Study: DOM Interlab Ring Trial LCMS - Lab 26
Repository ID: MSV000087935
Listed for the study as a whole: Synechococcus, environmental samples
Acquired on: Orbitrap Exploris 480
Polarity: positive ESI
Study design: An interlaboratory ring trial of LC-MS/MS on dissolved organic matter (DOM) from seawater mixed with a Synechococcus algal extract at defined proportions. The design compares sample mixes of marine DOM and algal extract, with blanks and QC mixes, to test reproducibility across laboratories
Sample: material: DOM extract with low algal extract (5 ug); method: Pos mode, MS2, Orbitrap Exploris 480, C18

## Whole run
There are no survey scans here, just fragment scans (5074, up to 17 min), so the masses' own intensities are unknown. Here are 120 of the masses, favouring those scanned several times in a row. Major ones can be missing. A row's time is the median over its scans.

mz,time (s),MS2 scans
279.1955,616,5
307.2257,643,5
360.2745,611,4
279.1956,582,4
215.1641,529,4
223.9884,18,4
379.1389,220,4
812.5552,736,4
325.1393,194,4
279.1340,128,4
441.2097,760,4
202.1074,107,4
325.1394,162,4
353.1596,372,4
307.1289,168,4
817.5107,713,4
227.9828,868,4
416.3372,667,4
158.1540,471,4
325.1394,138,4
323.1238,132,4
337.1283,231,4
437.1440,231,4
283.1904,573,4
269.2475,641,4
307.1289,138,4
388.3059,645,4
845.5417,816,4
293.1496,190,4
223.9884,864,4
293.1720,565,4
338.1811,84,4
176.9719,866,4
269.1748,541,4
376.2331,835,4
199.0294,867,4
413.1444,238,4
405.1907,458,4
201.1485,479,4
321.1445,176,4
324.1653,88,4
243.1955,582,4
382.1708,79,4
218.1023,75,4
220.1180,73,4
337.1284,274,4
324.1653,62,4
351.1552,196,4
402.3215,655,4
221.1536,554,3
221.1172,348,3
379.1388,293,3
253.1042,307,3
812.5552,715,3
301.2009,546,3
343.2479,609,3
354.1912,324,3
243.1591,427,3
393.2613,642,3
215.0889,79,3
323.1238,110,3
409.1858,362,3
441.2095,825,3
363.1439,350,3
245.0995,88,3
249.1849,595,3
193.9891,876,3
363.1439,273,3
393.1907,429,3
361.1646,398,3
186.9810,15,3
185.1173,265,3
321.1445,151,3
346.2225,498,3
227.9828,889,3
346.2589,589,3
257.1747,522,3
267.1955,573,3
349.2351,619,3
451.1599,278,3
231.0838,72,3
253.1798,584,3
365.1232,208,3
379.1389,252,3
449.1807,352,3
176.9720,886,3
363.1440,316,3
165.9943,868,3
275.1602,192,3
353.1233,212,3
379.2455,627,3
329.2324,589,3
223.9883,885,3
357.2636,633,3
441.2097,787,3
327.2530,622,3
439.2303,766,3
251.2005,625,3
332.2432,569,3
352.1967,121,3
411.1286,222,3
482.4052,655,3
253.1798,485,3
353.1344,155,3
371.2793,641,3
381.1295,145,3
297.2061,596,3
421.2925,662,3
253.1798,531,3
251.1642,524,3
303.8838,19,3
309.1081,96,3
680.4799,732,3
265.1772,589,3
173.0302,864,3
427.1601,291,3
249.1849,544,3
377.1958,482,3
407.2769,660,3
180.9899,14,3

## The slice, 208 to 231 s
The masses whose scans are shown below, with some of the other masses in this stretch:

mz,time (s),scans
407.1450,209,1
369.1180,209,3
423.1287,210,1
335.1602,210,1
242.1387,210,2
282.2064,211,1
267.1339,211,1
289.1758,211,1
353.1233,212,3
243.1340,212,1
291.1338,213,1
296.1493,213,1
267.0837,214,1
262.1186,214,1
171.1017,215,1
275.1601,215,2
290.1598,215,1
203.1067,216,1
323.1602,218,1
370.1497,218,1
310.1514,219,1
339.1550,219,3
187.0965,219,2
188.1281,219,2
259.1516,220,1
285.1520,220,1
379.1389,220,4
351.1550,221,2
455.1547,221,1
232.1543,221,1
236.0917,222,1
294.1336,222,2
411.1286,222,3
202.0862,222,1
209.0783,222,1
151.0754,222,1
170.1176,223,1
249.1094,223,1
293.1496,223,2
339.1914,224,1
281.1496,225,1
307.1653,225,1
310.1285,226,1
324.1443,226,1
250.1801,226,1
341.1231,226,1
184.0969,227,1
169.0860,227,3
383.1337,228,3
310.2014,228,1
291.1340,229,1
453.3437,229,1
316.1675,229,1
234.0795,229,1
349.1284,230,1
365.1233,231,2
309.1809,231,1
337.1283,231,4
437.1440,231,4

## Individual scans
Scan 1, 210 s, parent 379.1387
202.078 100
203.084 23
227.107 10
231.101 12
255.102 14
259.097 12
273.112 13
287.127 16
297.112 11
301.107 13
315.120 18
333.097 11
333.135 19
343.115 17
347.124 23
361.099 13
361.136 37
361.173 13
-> Mass differences fit C2H6O to 333.097.

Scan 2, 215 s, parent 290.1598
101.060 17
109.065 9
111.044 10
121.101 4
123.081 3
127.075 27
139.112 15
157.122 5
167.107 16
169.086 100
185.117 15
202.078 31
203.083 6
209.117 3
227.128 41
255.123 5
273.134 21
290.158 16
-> C13H24NO6+; most likely C13H20O6 as [M+NH4]+. No structure assigned. Confidence 0.90.
Assigned peaks:
- 101.060: C5H9O2+ loss of C8H15NO4
- 109.065: C7H9O+ loss of C6H15NO5
- 111.044: C6H7O2+ loss of C7H17NO4
- 127.075: C7H11O2+ loss of C6H13NO4
- 139.112: C9H15O+ loss of C4H9NO5
- 157.122: C9H17O2+ loss of C4H7NO4
- 167.107: C10H15O2+ loss of C3H9NO4
- 169.086: C9H13O3+ loss of C4H11NO3
- 185.117: C10H17O3+ loss of C3H7NO3
- 227.128: C12H19O4+ loss of CH5NO2
- 255.123: C13H19O5+ loss of H2O + NH3
- 273.134: C13H21O6+ loss of NH3
- 290.158: precursor
Chance of each structure for C13H20O6 [M+NH4]+:
- 6,8-dioxotridecanedioic acid, O=C(O)CCCCC(=O)CC(=O)CCCCC(=O)O (0.05)
- CCC1CC(=O)OC(C)CC(=O)OC(C)CC(=O)O1 (0.03)
- CC(C)(CC(=O)CC(=O)CC(C)(C)C(=O)O)C(=O)O (in silico) (0.03)
- not listed (0.89)

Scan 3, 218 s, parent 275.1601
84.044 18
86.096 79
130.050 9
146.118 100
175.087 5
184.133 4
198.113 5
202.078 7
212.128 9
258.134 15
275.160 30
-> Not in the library, but it fragments like gamma-Glutamylleucine (CC(C)CC(N=C(O)CCC(N)C(=O)O)C(=O)O) offset by +14.0157 = +CH2. 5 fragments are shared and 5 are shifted. That gives C12H22N2O5 ([M+H]+). Probably one more CH2 (methylated form or homolog); the site is not known.
Assigned peaks:
- 84.044: C4H6NO+ loss of C8H17NO4
- 86.096: C5H12N+ loss of C7H11NO5
- 130.050: C5H8NO3+ loss of C7H15NO2
- 146.118: C7H16NO2+ loss of C5H7NO3
- 184.133: C10H18NO2+ loss of C2H5NO3
- 198.113: C10H16NO3+ loss of C2H7NO2
- 212.128: C11H18NO3+ loss of CH5NO2
- 258.134: C12H20NO5+ loss of NH3
- 275.160: precursor

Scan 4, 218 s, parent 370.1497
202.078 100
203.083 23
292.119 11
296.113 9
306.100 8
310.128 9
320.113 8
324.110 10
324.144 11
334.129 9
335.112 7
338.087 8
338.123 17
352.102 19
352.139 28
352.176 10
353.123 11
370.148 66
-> Ion formula probably C17H24NO8+. Confidence 0.72.
Assigned peaks:
- 292.119: C15H18NO5+ loss of C2H6O3
- 296.113: C14H18NO6+ loss of C3H6O2
- 310.128: C15H20NO6+ loss of C2H4O2
- 320.113: C16H18NO6+
- 324.144: C16H22NO6+ loss of CH2O2
- 334.129: C17H20NO6+ loss of 2 H2O
- 335.112: C17H19O7+ loss of H2O + NH3
- 338.123: C16H20NO7+ loss of CH4O
- 352.139: C17H22NO7+ loss of H2O
- 353.123: C17H21O8+ loss of NH3
- 370.148: precursor

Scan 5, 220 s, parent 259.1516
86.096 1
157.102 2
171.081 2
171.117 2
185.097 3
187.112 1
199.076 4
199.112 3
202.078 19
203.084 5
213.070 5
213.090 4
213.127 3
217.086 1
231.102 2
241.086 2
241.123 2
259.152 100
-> Ion formula probably C11H24NaO5+. This ion alone may not settle the call.

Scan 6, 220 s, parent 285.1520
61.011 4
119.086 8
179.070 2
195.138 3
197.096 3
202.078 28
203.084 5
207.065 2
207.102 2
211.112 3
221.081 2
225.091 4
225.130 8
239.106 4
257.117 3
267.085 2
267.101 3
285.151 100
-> Mass differences fit C2H4O2 to 225.130. Fragments with one fitting formula: 119.086 C9H11+.

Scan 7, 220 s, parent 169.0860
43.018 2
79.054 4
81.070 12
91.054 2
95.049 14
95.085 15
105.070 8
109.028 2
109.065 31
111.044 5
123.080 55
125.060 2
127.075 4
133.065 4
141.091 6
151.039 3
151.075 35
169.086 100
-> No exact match. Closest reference: Terrein, CC=CC1=CC(=O)C(O)C1O ([M+H]+ 155.0703), shifted by +14.0157 (+CH2). (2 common, 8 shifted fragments) So [M+H]+ of C9H12O3. Reads as one more CH2 (methylated form or homolog). The formula is firmer than the structure.
Assigned peaks:
- 79.054: C6H7+ loss of C3H6O3
- 81.070: C6H9+ loss of C3H4O3
- 91.054: C7H7+ loss of C2H6O3
- 95.049: C6H7O+ loss of C3H6O2
- 95.085: C7H11+ loss of C2H2O3
- 105.070: C8H9+ loss of CH2O2 + H2O
- 109.065: C7H9O+ loss of C2H4O2
- 111.044: C6H7O2+ loss of C3H6O
- 125.060: C7H9O2+ loss of C2H4O
- 127.075: C7H11O2+ loss of C2H2O
- 133.065: C9H9O+ loss of 2 H2O
- 141.091: C8H13O2+ loss of CO
- 151.075: C9H11O2+ loss of H2O
- 169.086: precursor

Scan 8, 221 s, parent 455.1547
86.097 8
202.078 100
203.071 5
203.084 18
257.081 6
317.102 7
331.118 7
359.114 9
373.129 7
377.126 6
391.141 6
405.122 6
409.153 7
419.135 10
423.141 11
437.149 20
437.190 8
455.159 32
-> Ion formula probably C21H27O11+. Confidence 0.54.
Assigned peaks:
- 257.081: C15H13O4+ loss of C6H14O7
- 317.102: C17H17O6+ loss of C4H10O5
- 331.118: C18H19O6+ loss of C3H8O5
- 373.129: C20H21O7+
- 455.159: precursor

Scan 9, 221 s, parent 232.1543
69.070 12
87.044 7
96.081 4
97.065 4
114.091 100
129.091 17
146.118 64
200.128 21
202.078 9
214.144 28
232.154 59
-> Composition C11H22NO4+; not identified further. Confidence 1.00. Likely class: Fatty Acyls.
Assigned peaks:
- 69.070: C5H9+ loss of C6H13NO4
- 87.044: C4H7O2+ loss of C7H15NO2
- 96.081: C6H10N+ loss of C5H12O4
- 114.091: C6H12NO+ loss of C5H10O3
- 129.091: C7H13O2+ loss of C4H9NO2
- 146.118: C7H16NO2+ loss of C4H6O2
- 200.128: C10H18NO3+ loss of CH4O
- 214.144: C11H20NO3+ loss of H2O
- 232.154: precursor

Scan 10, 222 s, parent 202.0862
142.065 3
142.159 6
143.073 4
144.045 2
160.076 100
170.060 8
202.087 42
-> Composition C12H12NO2+; not identified further. Confidence 1.00. Likely class: Indoles and derivatives.
Assigned peaks:
- 160.076: C10H10NO+ loss of C2H2O
- 170.060: C11H8NO+ loss of CH4O

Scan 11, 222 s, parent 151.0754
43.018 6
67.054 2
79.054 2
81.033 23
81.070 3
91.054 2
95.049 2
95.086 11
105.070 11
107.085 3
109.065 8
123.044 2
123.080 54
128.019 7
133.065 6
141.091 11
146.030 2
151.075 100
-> Composition C9H11O2+; not identified further. Confidence 1.00.
Assigned peaks:
- 43.018: C2H3O+ loss of C7H8O
- 67.054: C5H7+ loss of C4H4O2
- 79.054: C6H7+ loss of C3H4O2
- 81.033: C5H5O+ loss of C4H6O
- 81.070: C6H9+ loss of C3H2O2
- 95.086: C7H11+ loss of C2O2
- 105.070: C8H9+ loss of CH2O2
- 107.085: C8H11+ loss of CO2
- 109.065: C7H9O+ loss of C2H2O
- 133.065: C9H9O+ loss of H2O
- 151.075: precursor

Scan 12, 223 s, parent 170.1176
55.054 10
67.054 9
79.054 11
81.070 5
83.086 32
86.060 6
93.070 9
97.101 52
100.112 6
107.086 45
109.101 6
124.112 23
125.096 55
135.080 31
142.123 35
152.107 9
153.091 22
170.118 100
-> Composition C9H16NO2+; not identified further. Confidence 1.00.
Assigned peaks:
- 55.054: C4H7+ loss of C5H9NO2
- 67.054: C5H7+ loss of C4H9NO2
- 79.054: C6H7+ loss of C3H9NO2
- 81.070: C6H9+ loss of C3H7NO2
- 83.086: C6H11+ loss of C3H5NO2
- 86.060: C4H8NO+ loss of C5H8O
- 93.070: C7H9+ loss of C2H7NO2
- 97.101: C7H13+ loss of C2H3NO2
- 100.112: C6H14N+ loss of C3H2O2
- 107.086: C8H11+ loss of CH5NO2
- 109.101: C8H13+ loss of CH3NO2
- 124.112: C8H14N+ loss of CH2O2
- 125.096: C8H13O+ loss of CH3NO
- 135.080: C9H11O+ loss of H2O + NH3
- 142.123: C8H16NO+ loss of CO
- 152.107: C9H14NO+ loss of H2O
- 153.091: C9H13O2+ loss of NH3
- 170.118: precursor

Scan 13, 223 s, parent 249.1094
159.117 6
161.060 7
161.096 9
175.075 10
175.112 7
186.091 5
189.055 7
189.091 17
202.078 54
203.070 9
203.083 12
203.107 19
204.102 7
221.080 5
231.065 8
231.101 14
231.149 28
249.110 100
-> Ion formula probably C12H18NaO4+. This ion alone may not settle the call.

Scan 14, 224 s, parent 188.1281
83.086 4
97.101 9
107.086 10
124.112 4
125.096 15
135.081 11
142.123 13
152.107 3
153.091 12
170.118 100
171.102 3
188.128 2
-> C9H18NO3+; most likely C9H17NO3 as [M+H]+. No structure assigned. Confidence 0.98. Likely class: Fatty Acyls.
Assigned peaks:
- 83.086: C6H11+ loss of C3H7NO3
- 97.101: C7H13+ loss of C2H5NO3
- 107.086: C8H11+
- 124.112: C8H14N+ loss of CH2O2 + H2O
- 125.096: C8H13O+ loss of CH5NO2
- 135.081: C9H11O+ loss of 2 H2O + NH3
- 142.123: C8H16NO+ loss of CH2O2
- 153.091: C9H13O2+ loss of H2O + NH3
- 170.118: C9H16NO2+ loss of H2O
- 188.128: precursor
Chance of each structure for C9H17NO3 [M+H]+:
- 9-amino-9-oxononanoic acid, NC(=O)CCCCCCCC(=O)O (0.52)
- 8-amino-7-oxononanoic acid, CC(N)C(=O)CCCCCC(=O)O (0.07)
- 8-amino-2-methyl-8-oxooctanoic acid, CC(CCCCCC(N)=O)C(=O)O (0.05)
- not listed (0.36)

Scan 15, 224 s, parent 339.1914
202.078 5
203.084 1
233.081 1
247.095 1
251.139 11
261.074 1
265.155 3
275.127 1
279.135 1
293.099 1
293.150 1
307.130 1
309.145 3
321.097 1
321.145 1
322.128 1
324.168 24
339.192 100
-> Ion formula probably C17H27N2O5+. A better scan would help confirm this. Confidence 0.77.
Assigned peaks:
- 251.139: C13H19N2O3+ loss of C4H8O2
- 265.155: C14H21N2O3+ loss of C3H6O2
- 309.145: C15H21N2O5+ loss of C2H6
- 324.168: C16H24N2O5+•
- 339.192: precursor

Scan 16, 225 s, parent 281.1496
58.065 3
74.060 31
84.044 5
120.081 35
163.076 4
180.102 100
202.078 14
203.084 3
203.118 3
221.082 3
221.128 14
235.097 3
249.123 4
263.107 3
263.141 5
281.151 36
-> C14H21N2O4+; most likely C14H20N2O4 as [M+H]+. No structure assigned. Confidence 0.97.
Assigned peaks:
- 74.060: C3H8NO+
- 84.044: C4H6NO+ loss of C10H15NO3
- 120.081: C8H10N+ loss of C6H11NO4
- 180.102: C10H14NO2+ loss of C4H7NO2
- 221.128: C12H17N2O2+ loss of C2H4O2
- 249.123: C13H17N2O3+ loss of CH4O
- 281.151: precursor
Chance of each structure for C14H20N2O4 [M+H]+:
- COC(=O)C(Cc1ccccc1)NC(=O)C(N)C(C)O (in silico) (0.17)
- not listed (0.83)

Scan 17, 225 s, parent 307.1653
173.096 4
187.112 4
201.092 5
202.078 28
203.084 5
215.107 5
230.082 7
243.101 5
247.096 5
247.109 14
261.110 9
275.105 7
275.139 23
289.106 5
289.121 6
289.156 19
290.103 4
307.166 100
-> Probably not a sample metabolite as such: calcium adduct ion, CaC10H27N4O4+. Confidence 0.56.

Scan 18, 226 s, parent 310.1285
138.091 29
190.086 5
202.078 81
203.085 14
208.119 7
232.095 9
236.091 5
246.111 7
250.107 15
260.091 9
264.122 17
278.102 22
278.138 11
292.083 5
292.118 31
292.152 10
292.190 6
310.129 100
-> C15H20NO6+; most likely C15H19NO6 as [M+H]+. No structure assigned.

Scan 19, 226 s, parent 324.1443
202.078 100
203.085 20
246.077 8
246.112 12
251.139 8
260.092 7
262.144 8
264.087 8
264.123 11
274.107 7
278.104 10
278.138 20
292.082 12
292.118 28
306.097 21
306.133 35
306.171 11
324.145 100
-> C16H22NO6+; most likely C16H21NO6 as [M+H]+. No structure assigned.

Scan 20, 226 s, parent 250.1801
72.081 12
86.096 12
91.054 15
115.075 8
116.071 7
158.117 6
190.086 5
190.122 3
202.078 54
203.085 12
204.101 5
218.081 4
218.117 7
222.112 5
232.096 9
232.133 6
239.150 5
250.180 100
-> Fragments with one fitting formula: 158.117 C8H16NO2+, 116.071 C5H10NO2+, 115.075 C6H11O2+, 91.054 C7H7+, 86.096 C5H12N+, 72.081 C4H10N+. Possible markers: 91.054 (benzyl or tropylium), 86.096 (leucine or isoleucine immonium).

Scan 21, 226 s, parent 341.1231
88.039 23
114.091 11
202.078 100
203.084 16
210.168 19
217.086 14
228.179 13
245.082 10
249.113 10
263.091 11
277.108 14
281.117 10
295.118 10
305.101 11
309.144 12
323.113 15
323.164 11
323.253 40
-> Ion formula probably C16H21O8+. A better scan would help confirm this.

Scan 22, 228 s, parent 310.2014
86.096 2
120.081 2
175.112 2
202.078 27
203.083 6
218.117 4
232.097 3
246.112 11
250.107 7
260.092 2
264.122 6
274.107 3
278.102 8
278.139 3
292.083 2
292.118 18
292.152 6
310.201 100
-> Fragments with one fitting formula: 120.081 C8H10N+, 86.096 C5H12N+.

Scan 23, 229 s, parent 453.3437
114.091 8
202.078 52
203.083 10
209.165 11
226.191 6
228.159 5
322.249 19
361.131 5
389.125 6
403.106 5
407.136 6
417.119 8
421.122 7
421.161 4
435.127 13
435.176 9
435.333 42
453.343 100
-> C24H45N4O4+; most likely C24H44N4O4 as [M+H]+. No structure assigned. Confidence 0.75.
Assigned peaks:
- 114.091: C6H12NO+
- 209.165: C12H21N2O+
- 226.191: C12H24N3O+
- 228.159: C12H22NO3+
- 322.249: C18H32N3O2+ loss of C6H13NO2
- 435.333: C24H43N4O3+ loss of H2O
- 453.343: precursor
Chance of each structure for C24H44N4O4 [M+H]+:
- O=C1CCCCCNC(=O)CCCCCNC(=O)CCCCCNC(=O)CCCCCN1 (0.16)
- not listed (0.84)

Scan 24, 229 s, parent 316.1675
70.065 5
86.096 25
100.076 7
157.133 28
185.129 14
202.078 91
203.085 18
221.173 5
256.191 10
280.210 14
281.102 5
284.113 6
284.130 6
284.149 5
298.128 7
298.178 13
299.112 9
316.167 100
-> Fragments with one fitting formula: 157.133 C8H17N2O+, 100.076 C5H10NO+, 86.096 C5H12N+, 70.065 C4H8N+. Possible markers: 86.096 (leucine or isoleucine immonium).

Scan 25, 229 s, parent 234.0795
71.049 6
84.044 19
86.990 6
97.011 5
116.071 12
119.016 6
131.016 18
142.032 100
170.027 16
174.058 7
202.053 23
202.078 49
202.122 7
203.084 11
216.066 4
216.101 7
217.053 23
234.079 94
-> C9H16NO4S+; most likely C9H15NO4S as [M+H]+. No structure assigned. Confidence 0.82.
Assigned peaks:
- 71.049: C4H7O+ loss of C5H9NO3S
- 84.044: C4H6NO+ loss of C5H10O3S
- 86.990: C3H3OS+ loss of C6H13NO3
- 97.011: C5H5S+ loss of C4H11NO4
- 116.071: C5H10NO2+ loss of C4H6O2S
- 119.016: C4H7O2S+ loss of C5H9NO2
- 131.016: C5H7O2S+ loss of C4H9NO2
- 142.032: C6H8NOS+ loss of C3H8O3
- 170.027: C7H8NO2S+
- 174.058: C7H12NO2S+ loss of C2H4O2
- 202.053: C8H12NO3S+ loss of CH4O
- 217.053: C9H13O4S+ loss of NH3
- 234.079: precursor

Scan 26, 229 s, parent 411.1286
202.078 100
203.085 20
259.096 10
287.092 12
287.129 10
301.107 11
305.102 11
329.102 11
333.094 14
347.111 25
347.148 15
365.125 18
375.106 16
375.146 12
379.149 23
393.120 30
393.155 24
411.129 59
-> Ion formula probably C19H23O10+.

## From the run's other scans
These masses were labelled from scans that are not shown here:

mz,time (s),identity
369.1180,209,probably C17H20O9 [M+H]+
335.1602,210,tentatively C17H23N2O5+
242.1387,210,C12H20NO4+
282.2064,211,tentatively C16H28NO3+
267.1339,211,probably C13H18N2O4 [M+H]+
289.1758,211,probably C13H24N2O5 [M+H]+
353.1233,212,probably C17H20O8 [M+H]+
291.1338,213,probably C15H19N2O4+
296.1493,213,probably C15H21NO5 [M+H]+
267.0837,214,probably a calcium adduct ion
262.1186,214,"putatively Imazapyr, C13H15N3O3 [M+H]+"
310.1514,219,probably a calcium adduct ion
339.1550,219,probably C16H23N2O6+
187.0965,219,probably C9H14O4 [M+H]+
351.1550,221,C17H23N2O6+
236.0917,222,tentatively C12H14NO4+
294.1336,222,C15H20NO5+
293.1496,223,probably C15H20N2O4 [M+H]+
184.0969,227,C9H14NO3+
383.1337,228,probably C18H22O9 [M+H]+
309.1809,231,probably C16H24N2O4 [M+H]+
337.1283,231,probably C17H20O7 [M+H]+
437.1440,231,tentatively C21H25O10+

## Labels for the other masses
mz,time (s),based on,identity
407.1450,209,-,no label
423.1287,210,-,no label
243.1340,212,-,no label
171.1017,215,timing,probably [M+H-NH3]+ of the molecule that gives 188.1281 (C9H17NO3)
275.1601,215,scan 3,probably C12H22N2O5 [M+H]+
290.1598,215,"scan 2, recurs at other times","probably C13H20O6 [M+NH4]+ (perhaps background, or a peak's tail)"
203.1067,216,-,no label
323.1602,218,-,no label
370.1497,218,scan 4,tentatively C17H24NO8+
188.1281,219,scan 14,probably C9H17NO3 [M+H]+
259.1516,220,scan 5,tentatively C11H24NaO5+
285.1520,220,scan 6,no label
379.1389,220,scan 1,no label
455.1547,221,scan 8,tentatively C21H27O11+
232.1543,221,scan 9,C11H22NO4+
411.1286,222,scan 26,tentatively C19H23O10+
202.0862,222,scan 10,C12H12NO2+
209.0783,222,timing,probably [M+Na]+ of the molecule that gives 187.0965 (C9H14O4)
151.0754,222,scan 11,C9H11O2+
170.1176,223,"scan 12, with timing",probably [M+H-H2O]+ of the molecule that gives 188.1281 (C9H17NO3)
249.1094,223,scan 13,tentatively C12H18NaO4+
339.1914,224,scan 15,tentatively C17H27N2O5+
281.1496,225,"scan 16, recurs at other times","probably C14H20N2O4 [M+H]+ (perhaps background, or a peak's tail)"
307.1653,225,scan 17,probably a calcium adduct ion
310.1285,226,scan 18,probably C15H19NO6 [M+H]+
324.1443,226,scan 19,probably C16H21NO6 [M+H]+
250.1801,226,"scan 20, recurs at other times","no label (perhaps background, or a peak's tail)"
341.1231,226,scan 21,tentatively C16H21O8+
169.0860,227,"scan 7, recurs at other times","probably C9H12O3 [M+H]+ (perhaps background, or a peak's tail)"
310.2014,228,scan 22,no label
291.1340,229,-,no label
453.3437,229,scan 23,probably C24H44N4O4 [M+H]+
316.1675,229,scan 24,no label
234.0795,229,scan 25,probably C9H15NO4S [M+H]+
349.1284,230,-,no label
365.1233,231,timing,probably [M+H-H2O]+ of the molecule that gives 383.1337 (C18H22O9)

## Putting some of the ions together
- At 219 s, 2 masses probably come from one molecule, C9H14O4: 187.0965 [M+H]+ and 209.0783 [M+Na]+.
- At 219 s, 3 masses probably come from one molecule, C9H17NO3: 188.1281 [M+H]+, 170.1176 [M+H-H2O]+ and 171.1017 [M+H-NH3]+.
- At 228 s, 2 masses probably come from one molecule, C18H22O9: 383.1337 [M+H]+ and 365.1233 [M+H-H2O]+.